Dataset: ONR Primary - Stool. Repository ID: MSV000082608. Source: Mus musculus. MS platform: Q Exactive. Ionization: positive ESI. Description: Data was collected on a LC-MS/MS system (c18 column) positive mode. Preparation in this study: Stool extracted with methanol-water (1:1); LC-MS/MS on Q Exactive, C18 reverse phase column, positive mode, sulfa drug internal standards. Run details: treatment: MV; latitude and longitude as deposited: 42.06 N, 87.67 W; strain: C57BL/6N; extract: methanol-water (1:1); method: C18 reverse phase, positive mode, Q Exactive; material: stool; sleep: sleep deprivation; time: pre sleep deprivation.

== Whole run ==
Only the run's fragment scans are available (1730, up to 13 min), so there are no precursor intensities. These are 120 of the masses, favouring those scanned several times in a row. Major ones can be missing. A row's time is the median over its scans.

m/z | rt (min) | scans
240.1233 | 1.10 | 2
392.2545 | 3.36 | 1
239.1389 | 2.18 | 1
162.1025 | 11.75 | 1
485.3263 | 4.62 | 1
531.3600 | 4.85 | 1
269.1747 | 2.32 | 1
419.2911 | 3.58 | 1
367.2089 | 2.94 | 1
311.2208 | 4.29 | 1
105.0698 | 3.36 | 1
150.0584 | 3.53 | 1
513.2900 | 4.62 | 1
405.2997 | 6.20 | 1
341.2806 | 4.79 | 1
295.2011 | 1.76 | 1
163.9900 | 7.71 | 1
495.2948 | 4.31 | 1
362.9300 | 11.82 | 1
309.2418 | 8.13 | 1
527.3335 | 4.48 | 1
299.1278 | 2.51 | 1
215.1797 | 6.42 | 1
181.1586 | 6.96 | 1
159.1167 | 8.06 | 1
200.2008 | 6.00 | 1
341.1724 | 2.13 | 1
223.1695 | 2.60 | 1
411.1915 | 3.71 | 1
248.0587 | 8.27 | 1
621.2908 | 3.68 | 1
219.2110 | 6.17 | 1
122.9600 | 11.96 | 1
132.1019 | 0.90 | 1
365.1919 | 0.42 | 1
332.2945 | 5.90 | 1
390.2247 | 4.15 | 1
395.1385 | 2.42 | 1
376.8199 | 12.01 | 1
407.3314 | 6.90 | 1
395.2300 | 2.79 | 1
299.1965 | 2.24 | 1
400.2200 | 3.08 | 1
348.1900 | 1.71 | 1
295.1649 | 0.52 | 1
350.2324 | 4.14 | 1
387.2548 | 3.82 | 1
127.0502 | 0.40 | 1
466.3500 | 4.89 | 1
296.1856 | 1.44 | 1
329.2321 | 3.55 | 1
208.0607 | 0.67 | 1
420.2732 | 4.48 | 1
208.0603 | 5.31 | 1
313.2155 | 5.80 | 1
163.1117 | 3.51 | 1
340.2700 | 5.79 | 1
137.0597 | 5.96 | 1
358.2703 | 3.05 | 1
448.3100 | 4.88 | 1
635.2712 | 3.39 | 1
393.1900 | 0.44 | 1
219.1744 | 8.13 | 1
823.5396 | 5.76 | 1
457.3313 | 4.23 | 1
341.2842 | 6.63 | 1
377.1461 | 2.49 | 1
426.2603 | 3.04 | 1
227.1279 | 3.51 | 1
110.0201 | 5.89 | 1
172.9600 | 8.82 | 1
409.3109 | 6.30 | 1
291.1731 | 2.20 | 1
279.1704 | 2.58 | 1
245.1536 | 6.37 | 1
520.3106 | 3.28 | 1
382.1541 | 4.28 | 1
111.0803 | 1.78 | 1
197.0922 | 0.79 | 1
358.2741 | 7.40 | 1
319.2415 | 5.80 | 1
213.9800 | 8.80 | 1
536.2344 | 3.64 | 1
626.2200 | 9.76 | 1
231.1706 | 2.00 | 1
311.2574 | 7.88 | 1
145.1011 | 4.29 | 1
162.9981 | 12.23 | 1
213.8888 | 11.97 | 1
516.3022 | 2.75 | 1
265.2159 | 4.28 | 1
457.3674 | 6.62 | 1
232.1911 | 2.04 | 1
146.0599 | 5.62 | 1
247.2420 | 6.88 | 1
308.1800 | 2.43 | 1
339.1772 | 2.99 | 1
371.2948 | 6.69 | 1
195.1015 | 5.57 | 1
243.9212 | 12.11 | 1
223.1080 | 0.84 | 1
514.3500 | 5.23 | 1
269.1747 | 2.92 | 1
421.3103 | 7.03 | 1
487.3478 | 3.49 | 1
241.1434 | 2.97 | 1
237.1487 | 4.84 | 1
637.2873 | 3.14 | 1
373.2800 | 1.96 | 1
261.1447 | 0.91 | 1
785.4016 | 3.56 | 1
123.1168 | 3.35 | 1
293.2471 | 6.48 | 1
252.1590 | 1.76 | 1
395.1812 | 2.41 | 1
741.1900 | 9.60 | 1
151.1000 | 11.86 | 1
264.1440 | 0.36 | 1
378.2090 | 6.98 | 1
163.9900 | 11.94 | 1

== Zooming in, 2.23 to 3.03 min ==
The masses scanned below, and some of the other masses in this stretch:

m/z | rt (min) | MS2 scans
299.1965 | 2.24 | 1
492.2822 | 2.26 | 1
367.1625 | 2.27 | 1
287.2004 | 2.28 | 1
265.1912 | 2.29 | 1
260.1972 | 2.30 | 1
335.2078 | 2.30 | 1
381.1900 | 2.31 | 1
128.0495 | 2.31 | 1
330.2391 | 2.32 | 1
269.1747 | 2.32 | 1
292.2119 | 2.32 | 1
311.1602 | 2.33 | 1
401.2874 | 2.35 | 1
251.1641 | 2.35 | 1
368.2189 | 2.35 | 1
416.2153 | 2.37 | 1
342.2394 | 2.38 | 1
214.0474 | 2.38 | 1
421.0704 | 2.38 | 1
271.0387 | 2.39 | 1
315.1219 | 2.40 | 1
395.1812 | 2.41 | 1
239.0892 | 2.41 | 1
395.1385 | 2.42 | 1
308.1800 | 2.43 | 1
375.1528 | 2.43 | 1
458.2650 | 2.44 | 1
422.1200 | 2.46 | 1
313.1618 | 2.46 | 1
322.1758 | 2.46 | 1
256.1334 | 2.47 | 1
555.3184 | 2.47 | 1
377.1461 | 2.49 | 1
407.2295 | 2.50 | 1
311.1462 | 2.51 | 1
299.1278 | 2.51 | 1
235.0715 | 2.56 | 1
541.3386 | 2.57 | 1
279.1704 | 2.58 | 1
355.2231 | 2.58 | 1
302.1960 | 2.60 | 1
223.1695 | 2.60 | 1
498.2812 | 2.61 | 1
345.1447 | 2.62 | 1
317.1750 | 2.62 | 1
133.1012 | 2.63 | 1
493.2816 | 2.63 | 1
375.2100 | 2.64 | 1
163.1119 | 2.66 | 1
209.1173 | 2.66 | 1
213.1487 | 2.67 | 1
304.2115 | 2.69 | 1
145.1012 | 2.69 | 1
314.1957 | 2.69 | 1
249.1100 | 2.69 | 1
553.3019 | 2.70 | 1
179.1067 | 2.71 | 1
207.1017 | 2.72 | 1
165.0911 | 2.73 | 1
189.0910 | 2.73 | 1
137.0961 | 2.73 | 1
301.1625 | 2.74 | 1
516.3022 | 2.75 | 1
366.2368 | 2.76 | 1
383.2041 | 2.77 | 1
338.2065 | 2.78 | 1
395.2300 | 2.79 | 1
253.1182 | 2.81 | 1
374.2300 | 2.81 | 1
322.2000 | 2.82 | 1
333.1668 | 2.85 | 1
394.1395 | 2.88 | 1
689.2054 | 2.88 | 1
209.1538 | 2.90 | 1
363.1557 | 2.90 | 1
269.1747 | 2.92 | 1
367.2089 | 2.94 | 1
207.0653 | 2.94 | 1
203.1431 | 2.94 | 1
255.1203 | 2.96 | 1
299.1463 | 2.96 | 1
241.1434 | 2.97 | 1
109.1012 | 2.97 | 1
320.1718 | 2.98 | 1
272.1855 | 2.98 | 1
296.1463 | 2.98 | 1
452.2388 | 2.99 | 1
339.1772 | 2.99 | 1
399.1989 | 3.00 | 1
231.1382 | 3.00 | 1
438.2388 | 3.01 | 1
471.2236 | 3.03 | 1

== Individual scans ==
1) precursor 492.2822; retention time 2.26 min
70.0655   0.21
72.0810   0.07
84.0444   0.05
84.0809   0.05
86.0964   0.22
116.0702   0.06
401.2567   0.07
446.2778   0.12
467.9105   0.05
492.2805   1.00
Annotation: Tentative composition C24H38N5O6+. This scan alone may not settle the call.
Fragment ions: 70.0655 C4H8N+; 72.0810 C4H10N+; 84.0444 C4H6NO+; 84.0809 C5H10N+; 86.0964 C5H12N+; 116.0702 C5H10NO2+; 401.2567 C22H33N4O3+ (C2H5NO3 lost); 446.2778 C23H36N5O4+ (CH2O2 lost); 492.2805 C24H38N5O6+ precursor
Ranked candidates for C24H37N5O6 [M+H]+: O=COCN1CCCN2CCN(CC(=O)O)CCCN(CC1)CC(Cc1ccc([N+](=O)[O-])cc1)C2: 22%; other: 78%

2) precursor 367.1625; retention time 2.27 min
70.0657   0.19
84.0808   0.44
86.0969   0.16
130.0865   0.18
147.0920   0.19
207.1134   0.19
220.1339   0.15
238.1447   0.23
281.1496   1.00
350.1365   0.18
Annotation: Tentative composition C16H23N4O6+. This scan alone may not settle the call.
Fragment ions: 70.0657 C4H8N+; 84.0808 C5H10N+; 86.0969 C5H12N+; 130.0865 C6H12NO2+; 147.0920 C9H11N2+; 207.1134 C11H15N2O2+; 220.1339 C13H18NO2+; 238.1447 C13H20NO3+; 281.1496 C14H21N2O4+ (C2H2N2O2 lost); 350.1365 C16H20N3O6+ (NH3 lost)

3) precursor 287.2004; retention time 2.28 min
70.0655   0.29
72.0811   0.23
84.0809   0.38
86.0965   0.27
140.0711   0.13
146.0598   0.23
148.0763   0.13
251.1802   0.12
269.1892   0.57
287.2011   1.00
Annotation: Precursor loses H2O to 269.1892, 2 H2O to 251.1802. By mass alone: 86.0965 C5H12N+, 84.0809 C5H10N+, 72.0811 C4H10N+, 70.0655 C4H8N+. No confident formula. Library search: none.

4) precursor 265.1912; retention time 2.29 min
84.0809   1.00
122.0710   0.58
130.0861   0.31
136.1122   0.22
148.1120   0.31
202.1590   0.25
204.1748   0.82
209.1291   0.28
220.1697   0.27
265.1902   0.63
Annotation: Tentative composition C15H25N2O2+.
Fragment ions: 84.0809 C5H10N+; 130.0861 C6H12NO2+; 136.1122 C9H14N+; 148.1120 C10H14N+; 202.1590 C14H20N+ (CH5NO2 lost); 204.1748 C14H22N+ (CH3NO2 lost); 209.1291 C11H17N2O2+ (C4H8 lost); 220.1697 C14H22NO+ (CH3NO lost); 265.1902 C15H25N2O2+ precursor

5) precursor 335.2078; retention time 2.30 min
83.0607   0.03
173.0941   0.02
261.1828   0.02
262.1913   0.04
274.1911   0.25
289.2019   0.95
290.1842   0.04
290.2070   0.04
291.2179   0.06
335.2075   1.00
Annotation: Precursor loses CH2O2 to 289.2019. Formula candidates: C17H27N4O3+ 0.86; C16H31O7+ 0.12. Top candidate: [M+H]+ of C17H26N4O3. If C17H27N4O3+: assigned ions: 291.2179 C16H27N4O+, 289.2019 C16H25N4O+, 274.1911 C16H24N3O+, 262.1913 C15H24N3O+. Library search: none.

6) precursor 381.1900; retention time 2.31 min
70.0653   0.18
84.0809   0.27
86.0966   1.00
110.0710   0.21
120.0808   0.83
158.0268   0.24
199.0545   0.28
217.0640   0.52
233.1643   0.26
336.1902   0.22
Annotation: By mass alone: 120.0808 C8H10N+, 110.0710 C5H8N3+, 86.0966 C5H12N+, 84.0809 C5H10N+, 70.0653 C4H8N+. No confident formula. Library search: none.

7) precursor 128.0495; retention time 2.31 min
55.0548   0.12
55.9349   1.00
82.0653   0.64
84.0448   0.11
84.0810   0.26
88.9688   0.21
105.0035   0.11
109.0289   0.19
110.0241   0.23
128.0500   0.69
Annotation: The ion is C9H6N+. This ion alone may not settle the call. Much of the strong signal is not assigned to this ion.

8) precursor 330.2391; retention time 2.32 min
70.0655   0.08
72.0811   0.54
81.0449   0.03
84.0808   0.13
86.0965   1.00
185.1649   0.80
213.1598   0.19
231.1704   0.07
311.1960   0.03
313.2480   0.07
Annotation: C16H32N3O4+; most likely C16H31N3O4 as [M+H]+. No structure assigned.
Fragment ions: 70.0655 C4H8N+; 72.0811 C4H10N+; 84.0808 C5H10N+; 86.0965 C5H12N+; 185.1649 C10H21N2O+; 213.1598 C11H21N2O2+; 231.1704 C11H23N2O3+ (C5H9NO lost)
Ranked candidates for C16H31N3O4 [M+H]+: Leu-Val-Val, CC(C)CC(N)C(=O)NC(C(=O)NC(C(=O)O)C(C)C)C(C)C: 11%; Ile-Val-Val, CCC(C)C(N)C(=O)NC(C(=O)NC(C(=O)O)C(C)C)C(C)C: 5%; Val-Ile-Val, CCC(C)C(NC(=O)C(N)C(C)C)C(=O)NC(C(=O)O)C(C)C: 5%; Val-Leu-Val, CC(C)CC(NC(=O)C(N)C(C)C)C(=O)NC(C(=O)O)C(C)C: 3%; other: 76%

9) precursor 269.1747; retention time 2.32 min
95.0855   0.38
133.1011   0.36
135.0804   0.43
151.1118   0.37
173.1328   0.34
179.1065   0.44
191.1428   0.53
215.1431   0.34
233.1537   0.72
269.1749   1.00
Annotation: Precursor loses 2 H2O to 233.1537, 3 H2O to 215.1431. By mass alone: 151.1118 C10H15O+, 135.0804 C9H11O+, 133.1011 C10H13+, 95.0855 C7H11+. No confident formula. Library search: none.

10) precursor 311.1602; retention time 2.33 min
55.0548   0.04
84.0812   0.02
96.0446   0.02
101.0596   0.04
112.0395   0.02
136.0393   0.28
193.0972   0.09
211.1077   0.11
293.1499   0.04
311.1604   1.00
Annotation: Tentative composition C15H23N2O5+. This scan alone may not settle the call.
Fragment ions: 55.0548 C4H7+; 84.0812 C5H10N+; 96.0446 C5H6NO+; 101.0596 C5H9O2+; 112.0395 C5H6NO2+; 136.0393 C7H6NO2+; 193.0972 C10H13N2O2+; 211.1077 C10H15N2O3+; 293.1499 C15H21N2O4+ (H2O lost); 311.1604 C15H23N2O5+ precursor

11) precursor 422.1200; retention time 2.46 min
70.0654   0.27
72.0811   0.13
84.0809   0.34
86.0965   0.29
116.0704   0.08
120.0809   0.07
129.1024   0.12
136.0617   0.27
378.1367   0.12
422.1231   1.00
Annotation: By mass alone: 136.0617 C5H6N5+, 129.1024 C6H13N2O+, 120.0809 C8H10N+, 116.0704 C5H10NO2+, 86.0965 C5H12N+, 84.0809 C5H10N+, 72.0811 C4H10N+, 70.0654 C4H8N+. No confident formula. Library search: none.

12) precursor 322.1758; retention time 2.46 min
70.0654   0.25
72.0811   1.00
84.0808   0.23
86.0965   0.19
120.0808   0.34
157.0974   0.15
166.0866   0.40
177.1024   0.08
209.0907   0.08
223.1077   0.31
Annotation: [M+H]+ of C16H23N3O4; a weak lead is Val-Gly-Phe, CC(C)C(N)C(=O)NCC(=O)NC(Cc1ccccc1)C(=O)O or something close to it. Class: Polypeptides.
Fragment ions: 70.0654 C4H8N+; 72.0811 C4H10N+; 84.0808 C5H10N+; 86.0965 C5H12N+; 120.0808 C8H10N+; 157.0974 C7H13N2O2+; 166.0866 C9H12NO2+; 177.1024 C10H13N2O+; 223.1077 C11H15N2O3+ (C5H9NO lost)

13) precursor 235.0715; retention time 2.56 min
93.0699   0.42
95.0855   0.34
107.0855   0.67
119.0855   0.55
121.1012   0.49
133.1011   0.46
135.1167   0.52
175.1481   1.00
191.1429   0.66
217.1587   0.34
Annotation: Tentative composition C11H11N2O4+. This scan alone may not settle the call. Much of the strong signal is not assigned to this ion.

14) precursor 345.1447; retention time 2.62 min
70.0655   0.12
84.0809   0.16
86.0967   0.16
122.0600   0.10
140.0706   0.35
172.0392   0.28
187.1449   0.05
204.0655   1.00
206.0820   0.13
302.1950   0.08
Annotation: Tentative composition C18H21N2O5+. This spectrum alone may not be enough to confirm it.
Fragment ions: 70.0655 C4H8N+; 84.0809 C5H10N+; 86.0967 C5H12N+; 122.0600 C7H8NO+; 140.0706 C7H10NO2+; 172.0392 C10H6NO2+; 204.0655 C11H10NO3+; 206.0820 C11H12NO3+
Ranked candidates for C18H20N2O5 [M+H]+: Tyr-Tyr, NC(Cc1ccc(O)cc1)C(=O)NC(Cc1ccc(O)cc1)C(=O)O: 38%; other: 62%

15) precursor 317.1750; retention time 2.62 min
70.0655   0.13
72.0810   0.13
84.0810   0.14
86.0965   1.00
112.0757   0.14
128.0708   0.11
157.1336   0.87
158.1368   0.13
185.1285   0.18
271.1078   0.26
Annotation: By mass alone: 157.1336 C8H17N2O+, 128.0708 C6H10NO2+, 112.0757 C6H10NO+, 86.0965 C5H12N+, 84.0810 C5H10N+, 72.0810 C4H10N+, 70.0655 C4H8N+. No confident formula. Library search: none.

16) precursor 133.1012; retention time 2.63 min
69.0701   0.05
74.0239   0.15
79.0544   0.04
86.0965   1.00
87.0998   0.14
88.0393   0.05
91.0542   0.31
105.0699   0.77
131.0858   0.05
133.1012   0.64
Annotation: Precursor loses C2H4 to 105.0699, C3H6 to 91.0542. By mass alone: 105.0699 C8H9+, 91.0542 C7H7+. No confident formula. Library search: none.

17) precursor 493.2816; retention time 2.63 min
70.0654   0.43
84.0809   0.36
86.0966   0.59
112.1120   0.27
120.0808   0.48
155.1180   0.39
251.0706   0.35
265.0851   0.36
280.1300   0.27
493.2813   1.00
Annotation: Tentative composition C28H37N4O4+.
Fragment ions: 70.0654 C4H8N+; 84.0809 C5H10N+; 86.0966 C5H12N+; 112.1120 C7H14N+; 120.0808 C8H10N+; 155.1180 C8H15N2O+; 251.0706 C16H11O3+; 265.0851 C17H13O3+; 280.1300 C13H18N3O4+; 493.2813 C28H37N4O4+ precursor
Ranked candidates for C28H36N4O4 [M+H]+: O=C1C2c3cc(ccc3OC2c2ccc(O)cc2)C2CC(O)=NCCCN1CCCCNCCCN2: 21%; other: 79%

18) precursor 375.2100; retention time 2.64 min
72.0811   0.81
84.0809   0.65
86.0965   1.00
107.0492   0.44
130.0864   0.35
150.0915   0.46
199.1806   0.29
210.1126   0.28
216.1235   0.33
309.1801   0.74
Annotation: By mass alone: 150.0915 C9H12NO+, 130.0864 C6H12NO2+, 107.0492 C7H7O+, 86.0965 C5H12N+, 84.0809 C5H10N+, 72.0811 C4H10N+. No confident formula. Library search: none.

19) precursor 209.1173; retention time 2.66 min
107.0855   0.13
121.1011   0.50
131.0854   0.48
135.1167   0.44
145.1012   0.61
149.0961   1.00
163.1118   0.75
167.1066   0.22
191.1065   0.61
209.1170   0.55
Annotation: [M+H-H2O]+ of C12H18O4; a weak lead is 12-hydroxyjasmonic acid, O=C(O)CC1CCC(=O)C1CC=CCCO or something close to it.
Fragment ions: 107.0855 C8H11+; 121.1011 C9H13+ (C3H4O3 lost); 131.0854 C10H11+ (C2H6O3 lost); 135.1167 C10H15+ (C2H2O3 lost); 145.1012 C11H13+ (CH2O2 + H2O lost); 149.0961 C10H13O+ (C2H4O2 lost); 163.1118 C11H15O+ (CH2O2 lost); 167.1066 C10H15O2+ (C2H2O lost); 191.1065 C12H15O2+ (H2O lost); 209.1170 C12H17O3+ precursor
Ranked candidates for C12H18O4 [M+H-H2O]+: 12-hydroxyjasmonic acid, O=C(O)CC1CCC(=O)C1CC=CCCO: 22%; 4'-hydroxyjasmonic acid, CC(O)C=CCC1C(=O)CCC1CC(=O)O: 6%; other: 72%

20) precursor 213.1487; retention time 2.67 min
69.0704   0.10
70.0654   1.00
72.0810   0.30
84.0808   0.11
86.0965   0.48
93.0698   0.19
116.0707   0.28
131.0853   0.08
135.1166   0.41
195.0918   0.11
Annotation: By mass alone: 135.1166 C10H15+, 93.0698 C7H9+, 69.0704 C5H9+. No confident formula. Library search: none.

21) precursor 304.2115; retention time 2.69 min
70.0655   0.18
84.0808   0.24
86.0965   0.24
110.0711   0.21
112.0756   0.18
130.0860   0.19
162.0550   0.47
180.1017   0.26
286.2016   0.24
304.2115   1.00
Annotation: C15H30NO5+; most likely C15H29NO5 as [M+H]+. No structure assigned. This scan alone may not settle the call.
Fragment ions: 70.0655 C4H8N+; 84.0808 C5H10N+; 86.0965 C5H12N+; 112.0756 C6H10NO+; 130.0860 C6H12NO2+; 286.2016 C15H28NO4+ (H2O lost); 304.2115 C15H30NO5+ precursor

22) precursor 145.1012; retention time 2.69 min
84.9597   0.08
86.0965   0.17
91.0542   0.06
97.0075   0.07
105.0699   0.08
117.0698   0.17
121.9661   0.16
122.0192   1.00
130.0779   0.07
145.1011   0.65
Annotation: Precursor loses C2H4 to 117.0698. By mass alone: 117.0698 C9H9+, 105.0699 C8H9+, 91.0542 C7H7+. No confident formula. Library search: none.

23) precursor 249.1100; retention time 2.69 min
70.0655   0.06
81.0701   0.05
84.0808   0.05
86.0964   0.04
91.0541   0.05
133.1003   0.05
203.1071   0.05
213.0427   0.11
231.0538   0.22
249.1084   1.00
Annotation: By mass alone: 91.0541 C7H7+, 86.0964 C5H12N+, 84.0808 C5H10N+, 81.0701 C6H9+, 70.0655 C4H8N+. No confident formula. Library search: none.

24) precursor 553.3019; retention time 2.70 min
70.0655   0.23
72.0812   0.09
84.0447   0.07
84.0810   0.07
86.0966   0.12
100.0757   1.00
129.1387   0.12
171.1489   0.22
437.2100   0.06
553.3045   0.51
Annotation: By mass alone: 129.1387 C7H17N2+, 100.0757 C5H10NO+, 86.0966 C5H12N+, 84.0810 C5H10N+, 84.0447 C4H6NO+, 72.0812 C4H10N+, 70.0655 C4H8N+. No confident formula. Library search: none.

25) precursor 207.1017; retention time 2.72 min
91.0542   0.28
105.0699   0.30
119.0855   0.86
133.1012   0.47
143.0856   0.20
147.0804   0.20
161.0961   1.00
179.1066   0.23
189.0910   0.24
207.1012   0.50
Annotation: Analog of 2-Methyl-3-methoxy-4-phenylbutyric acid (COC(Cc1ccccc1)C(C)C(=O)O); mass difference -2.0157, -H2. Formula C12H14O3, [M+H]+. Treat the relationship as a lead only.
Fragment ions: 91.0542 C7H7+; 105.0699 C8H9+; 119.0855 C9H11+ (C3H4O3 lost); 133.1012 C10H13+ (C2H2O3 lost); 143.0856 C11H11+ (CH2O2 + H2O lost); 147.0804 C10H11O+ (C2H4O2 lost); 161.0961 C11H13O+ (CH2O2 lost); 179.1066 C11H15O2+ (CO lost); 189.0910 C12H13O2+ (H2O lost); 207.1012 C12H15O3+ precursor

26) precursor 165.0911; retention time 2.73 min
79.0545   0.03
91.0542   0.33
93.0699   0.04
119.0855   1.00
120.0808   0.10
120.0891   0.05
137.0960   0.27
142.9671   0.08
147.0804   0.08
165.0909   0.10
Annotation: The ion is C10H13O2+.
Fragment ions: 91.0542 C7H7+ (C3H6O2 lost); 93.0699 C7H9+ (C3H4O2 lost); 119.0855 C9H11+ (CH2O2 lost); 137.0960 C9H13O+ (CO lost); 147.0804 C10H11O+ (H2O lost); 165.0909 C10H13O2+ precursor

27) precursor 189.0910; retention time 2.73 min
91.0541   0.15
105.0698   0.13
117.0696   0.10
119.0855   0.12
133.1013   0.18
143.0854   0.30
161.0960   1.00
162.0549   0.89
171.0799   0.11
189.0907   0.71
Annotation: Appears at about the same time as scan 25, and together they fit one molecule, C12H14O3, as [M+H]+ there and [M+H-H2O]+ here. That would make the ion C12H13O2+.
Fragment ions: 91.0541 C7H7+ (C5H6O2 lost); 105.0698 C8H9+ (C4H4O2 lost); 117.0696 C9H9+ (C3H4O2 lost); 119.0855 C9H11+ (C3H2O2 lost); 133.1013 C10H13+ (C2O2 lost); 143.0854 C11H11+ (CH2O2 lost); 161.0960 C11H13O+ (CO lost); 171.0799 C12H11O+ (H2O lost); 189.0907 C12H13O2+ precursor

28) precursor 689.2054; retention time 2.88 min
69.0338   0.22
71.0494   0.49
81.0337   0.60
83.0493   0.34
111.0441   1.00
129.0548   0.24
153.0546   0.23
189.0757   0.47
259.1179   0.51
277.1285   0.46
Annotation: By mass alone: 153.0546 C8H9O3+, 129.0548 C6H9O3+, 111.0441 C6H7O2+, 83.0493 C5H7O+, 81.0337 C5H5O+, 71.0494 C4H7O+, 69.0338 C4H5O+. No confident formula. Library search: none.

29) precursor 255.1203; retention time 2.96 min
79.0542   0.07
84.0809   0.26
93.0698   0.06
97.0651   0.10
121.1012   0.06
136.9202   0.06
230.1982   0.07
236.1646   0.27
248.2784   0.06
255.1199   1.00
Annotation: By mass alone: 97.0651 C6H9O+, 93.0698 C7H9+, 84.0809 C5H10N+, 79.0542 C6H7+. No confident formula. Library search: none.

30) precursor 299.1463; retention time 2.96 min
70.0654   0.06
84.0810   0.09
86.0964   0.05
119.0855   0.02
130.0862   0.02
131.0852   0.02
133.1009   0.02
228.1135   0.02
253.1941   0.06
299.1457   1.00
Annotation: By mass alone: 133.1009 C10H13+, 131.0852 C10H11+, 130.0862 C6H12NO2+, 119.0855 C9H11+, 86.0964 C5H12N+, 84.0810 C5H10N+, 70.0654 C4H8N+. No confident formula. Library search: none.

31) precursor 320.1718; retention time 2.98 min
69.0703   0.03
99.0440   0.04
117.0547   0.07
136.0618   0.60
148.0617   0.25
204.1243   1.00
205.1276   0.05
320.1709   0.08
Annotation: C15H22N5O3+; most likely C15H21N5O3 as [M+H]+. No structure assigned.
Fragment ions: 99.0440 C5H7O2+; 117.0547 C5H9O3+; 136.0618 C5H6N5+; 148.0617 C6H6N5+; 204.1243 C10H14N5+; 320.1709 C15H22N5O3+ precursor

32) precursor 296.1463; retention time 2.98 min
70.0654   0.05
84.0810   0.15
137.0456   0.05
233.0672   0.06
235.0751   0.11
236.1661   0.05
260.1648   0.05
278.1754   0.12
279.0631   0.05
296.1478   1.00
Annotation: Tentative composition C19H22NS+. This scan alone may not settle the call.

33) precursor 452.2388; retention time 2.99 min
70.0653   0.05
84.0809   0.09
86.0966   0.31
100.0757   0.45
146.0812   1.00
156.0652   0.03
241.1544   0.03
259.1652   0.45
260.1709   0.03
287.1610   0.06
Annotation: C22H34N3O7+; most likely C22H33N3O7 as [M+H]+. No structure assigned. Class: Carboxylic acids and derivatives.
Fragment ions: 70.0653 C4H8N+; 84.0809 C5H10N+; 86.0966 C5H12N+; 100.0757 C5H10NO+; 146.0812 C6H12NO3+; 259.1652 C12H23N2O4+; 287.1610 C13H23N2O5+

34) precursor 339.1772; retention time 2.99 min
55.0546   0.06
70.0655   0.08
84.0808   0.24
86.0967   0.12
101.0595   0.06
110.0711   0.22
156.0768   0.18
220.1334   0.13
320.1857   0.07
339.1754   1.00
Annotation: Formula candidates: C14H23N6O4+ 0.75. Top candidate: [M+H]+ of C14H22N6O4. If C14H23N6O4+: peaks explained: 156.0768 C6H10N3O2+, 110.0711 C5H8N3+, 101.0595 C5H9O2+, 86.0967 C5H12N+, 84.0808 C5H10N+, 70.0655 C4H8N+, 55.0546 C4H7+. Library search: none.

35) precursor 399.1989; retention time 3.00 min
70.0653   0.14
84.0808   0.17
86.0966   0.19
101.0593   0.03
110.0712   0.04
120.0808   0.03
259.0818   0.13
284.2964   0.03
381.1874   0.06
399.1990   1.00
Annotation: Precursor loses H2O to 381.1874. By mass alone: 120.0808 C8H10N+, 110.0712 C5H8N3+, 86.0966 C5H12N+, 84.0808 C5H10N+, 70.0653 C4H8N+. Formula candidates: C16H27N6O6+ 0.34. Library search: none.

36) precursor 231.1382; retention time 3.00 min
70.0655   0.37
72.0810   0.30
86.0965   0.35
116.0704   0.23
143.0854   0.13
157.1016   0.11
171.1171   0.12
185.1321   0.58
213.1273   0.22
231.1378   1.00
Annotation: Precursor loses H2O to 213.1273, CH2O2 to 185.1321, C2H4O2 to 171.1171. By mass alone: 171.1171 C13H15+, 157.1016 C12H13+, 143.0854 C11H11+, 86.0965 C5H12N+, 72.0810 C4H10N+, 70.0655 C4H8N+. No confident formula. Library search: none.

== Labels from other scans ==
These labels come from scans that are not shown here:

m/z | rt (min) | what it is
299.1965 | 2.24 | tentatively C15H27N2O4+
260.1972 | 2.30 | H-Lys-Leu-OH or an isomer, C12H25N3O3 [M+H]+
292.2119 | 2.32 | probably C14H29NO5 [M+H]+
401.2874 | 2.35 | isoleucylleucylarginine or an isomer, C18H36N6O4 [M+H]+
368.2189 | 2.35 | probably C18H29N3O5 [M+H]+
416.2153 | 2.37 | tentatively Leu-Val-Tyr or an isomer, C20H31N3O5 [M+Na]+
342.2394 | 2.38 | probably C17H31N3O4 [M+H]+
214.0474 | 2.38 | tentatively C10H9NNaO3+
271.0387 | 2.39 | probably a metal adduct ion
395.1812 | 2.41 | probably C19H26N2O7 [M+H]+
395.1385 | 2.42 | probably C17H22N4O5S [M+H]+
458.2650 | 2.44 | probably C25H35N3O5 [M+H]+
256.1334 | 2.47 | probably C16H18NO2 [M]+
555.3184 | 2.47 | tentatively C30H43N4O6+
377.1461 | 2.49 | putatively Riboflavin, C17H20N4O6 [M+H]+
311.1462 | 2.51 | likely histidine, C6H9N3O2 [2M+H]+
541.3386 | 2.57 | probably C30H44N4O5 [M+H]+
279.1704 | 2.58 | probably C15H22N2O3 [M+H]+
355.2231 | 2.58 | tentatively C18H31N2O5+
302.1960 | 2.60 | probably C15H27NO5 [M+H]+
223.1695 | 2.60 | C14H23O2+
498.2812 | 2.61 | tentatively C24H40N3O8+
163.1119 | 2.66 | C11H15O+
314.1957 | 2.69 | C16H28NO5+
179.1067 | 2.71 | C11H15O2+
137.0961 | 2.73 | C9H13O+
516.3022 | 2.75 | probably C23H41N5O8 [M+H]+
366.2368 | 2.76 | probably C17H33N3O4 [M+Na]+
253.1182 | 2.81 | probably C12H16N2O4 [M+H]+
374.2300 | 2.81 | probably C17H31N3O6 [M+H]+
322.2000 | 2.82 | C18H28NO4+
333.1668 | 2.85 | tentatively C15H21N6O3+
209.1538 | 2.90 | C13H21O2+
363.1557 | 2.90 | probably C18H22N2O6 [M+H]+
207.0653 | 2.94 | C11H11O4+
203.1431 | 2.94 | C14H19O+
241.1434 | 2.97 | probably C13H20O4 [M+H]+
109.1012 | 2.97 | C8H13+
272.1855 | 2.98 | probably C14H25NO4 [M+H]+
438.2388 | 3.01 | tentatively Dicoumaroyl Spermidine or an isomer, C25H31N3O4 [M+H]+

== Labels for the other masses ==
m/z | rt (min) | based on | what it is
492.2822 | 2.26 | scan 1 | tentatively C24H38N5O6+
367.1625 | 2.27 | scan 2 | tentatively C16H23N4O6+
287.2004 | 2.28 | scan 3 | unknown
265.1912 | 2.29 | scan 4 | tentatively C15H25N2O2+
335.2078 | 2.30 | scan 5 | unknown
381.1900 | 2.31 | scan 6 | unknown
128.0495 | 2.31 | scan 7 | probably C9H6N+ (the spectrum may be mixed)
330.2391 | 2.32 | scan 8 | probably C16H31N3O4 [M+H]+
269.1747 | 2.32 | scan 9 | unknown
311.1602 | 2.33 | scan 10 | tentatively C15H23N2O5+
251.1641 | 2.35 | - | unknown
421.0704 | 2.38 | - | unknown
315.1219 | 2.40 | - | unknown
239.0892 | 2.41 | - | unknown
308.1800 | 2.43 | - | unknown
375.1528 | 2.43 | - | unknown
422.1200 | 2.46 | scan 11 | unknown
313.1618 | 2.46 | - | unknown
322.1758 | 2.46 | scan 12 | tentatively Val-Gly-Phe or an isomer, C16H23N3O4 [M+H]+
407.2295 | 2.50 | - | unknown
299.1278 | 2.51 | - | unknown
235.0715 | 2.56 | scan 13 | tentatively C11H11N2O4+ (the spectrum may be mixed)
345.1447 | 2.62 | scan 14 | tentatively C18H21N2O5+
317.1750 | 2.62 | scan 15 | unknown
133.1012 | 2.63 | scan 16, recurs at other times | unknown (perhaps background, or a peak's tail)
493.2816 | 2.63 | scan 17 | tentatively C28H37N4O4+
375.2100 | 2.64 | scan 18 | unknown
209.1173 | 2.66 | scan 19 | tentatively 12-hydroxyjasmonic acid or an isomer, C12H18O4 [M+H-H2O]+
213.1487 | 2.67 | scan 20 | unknown
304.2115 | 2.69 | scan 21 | probably C15H29NO5 [M+H]+
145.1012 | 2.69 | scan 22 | unknown
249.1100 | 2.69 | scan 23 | unknown
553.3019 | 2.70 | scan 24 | unknown
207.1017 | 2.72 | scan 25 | probably C12H14O3 [M+H]+
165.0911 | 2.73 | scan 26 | C10H13O2+
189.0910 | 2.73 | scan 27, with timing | probably [M+H-H2O]+ of the molecule that gives 207.1017 (C12H14O3)
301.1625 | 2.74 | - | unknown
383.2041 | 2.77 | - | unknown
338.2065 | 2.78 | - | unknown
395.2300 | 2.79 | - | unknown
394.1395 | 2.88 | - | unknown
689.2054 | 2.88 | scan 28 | unknown
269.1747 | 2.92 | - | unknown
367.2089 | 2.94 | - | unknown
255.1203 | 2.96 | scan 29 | unknown
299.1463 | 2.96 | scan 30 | unknown
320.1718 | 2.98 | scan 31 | probably C15H21N5O3 [M+H]+
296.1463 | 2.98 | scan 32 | tentatively C19H22NS+
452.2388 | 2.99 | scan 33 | probably C22H33N3O7 [M+H]+
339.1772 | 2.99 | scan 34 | unknown
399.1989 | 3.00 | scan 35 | unknown
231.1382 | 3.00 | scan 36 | unknown
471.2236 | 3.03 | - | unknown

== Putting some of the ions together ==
- At 2.72 min, 2 masses probably come from one molecule, C12H14O3: 207.1017 [M+H]+ and 189.0910 [M+H-H2O]+.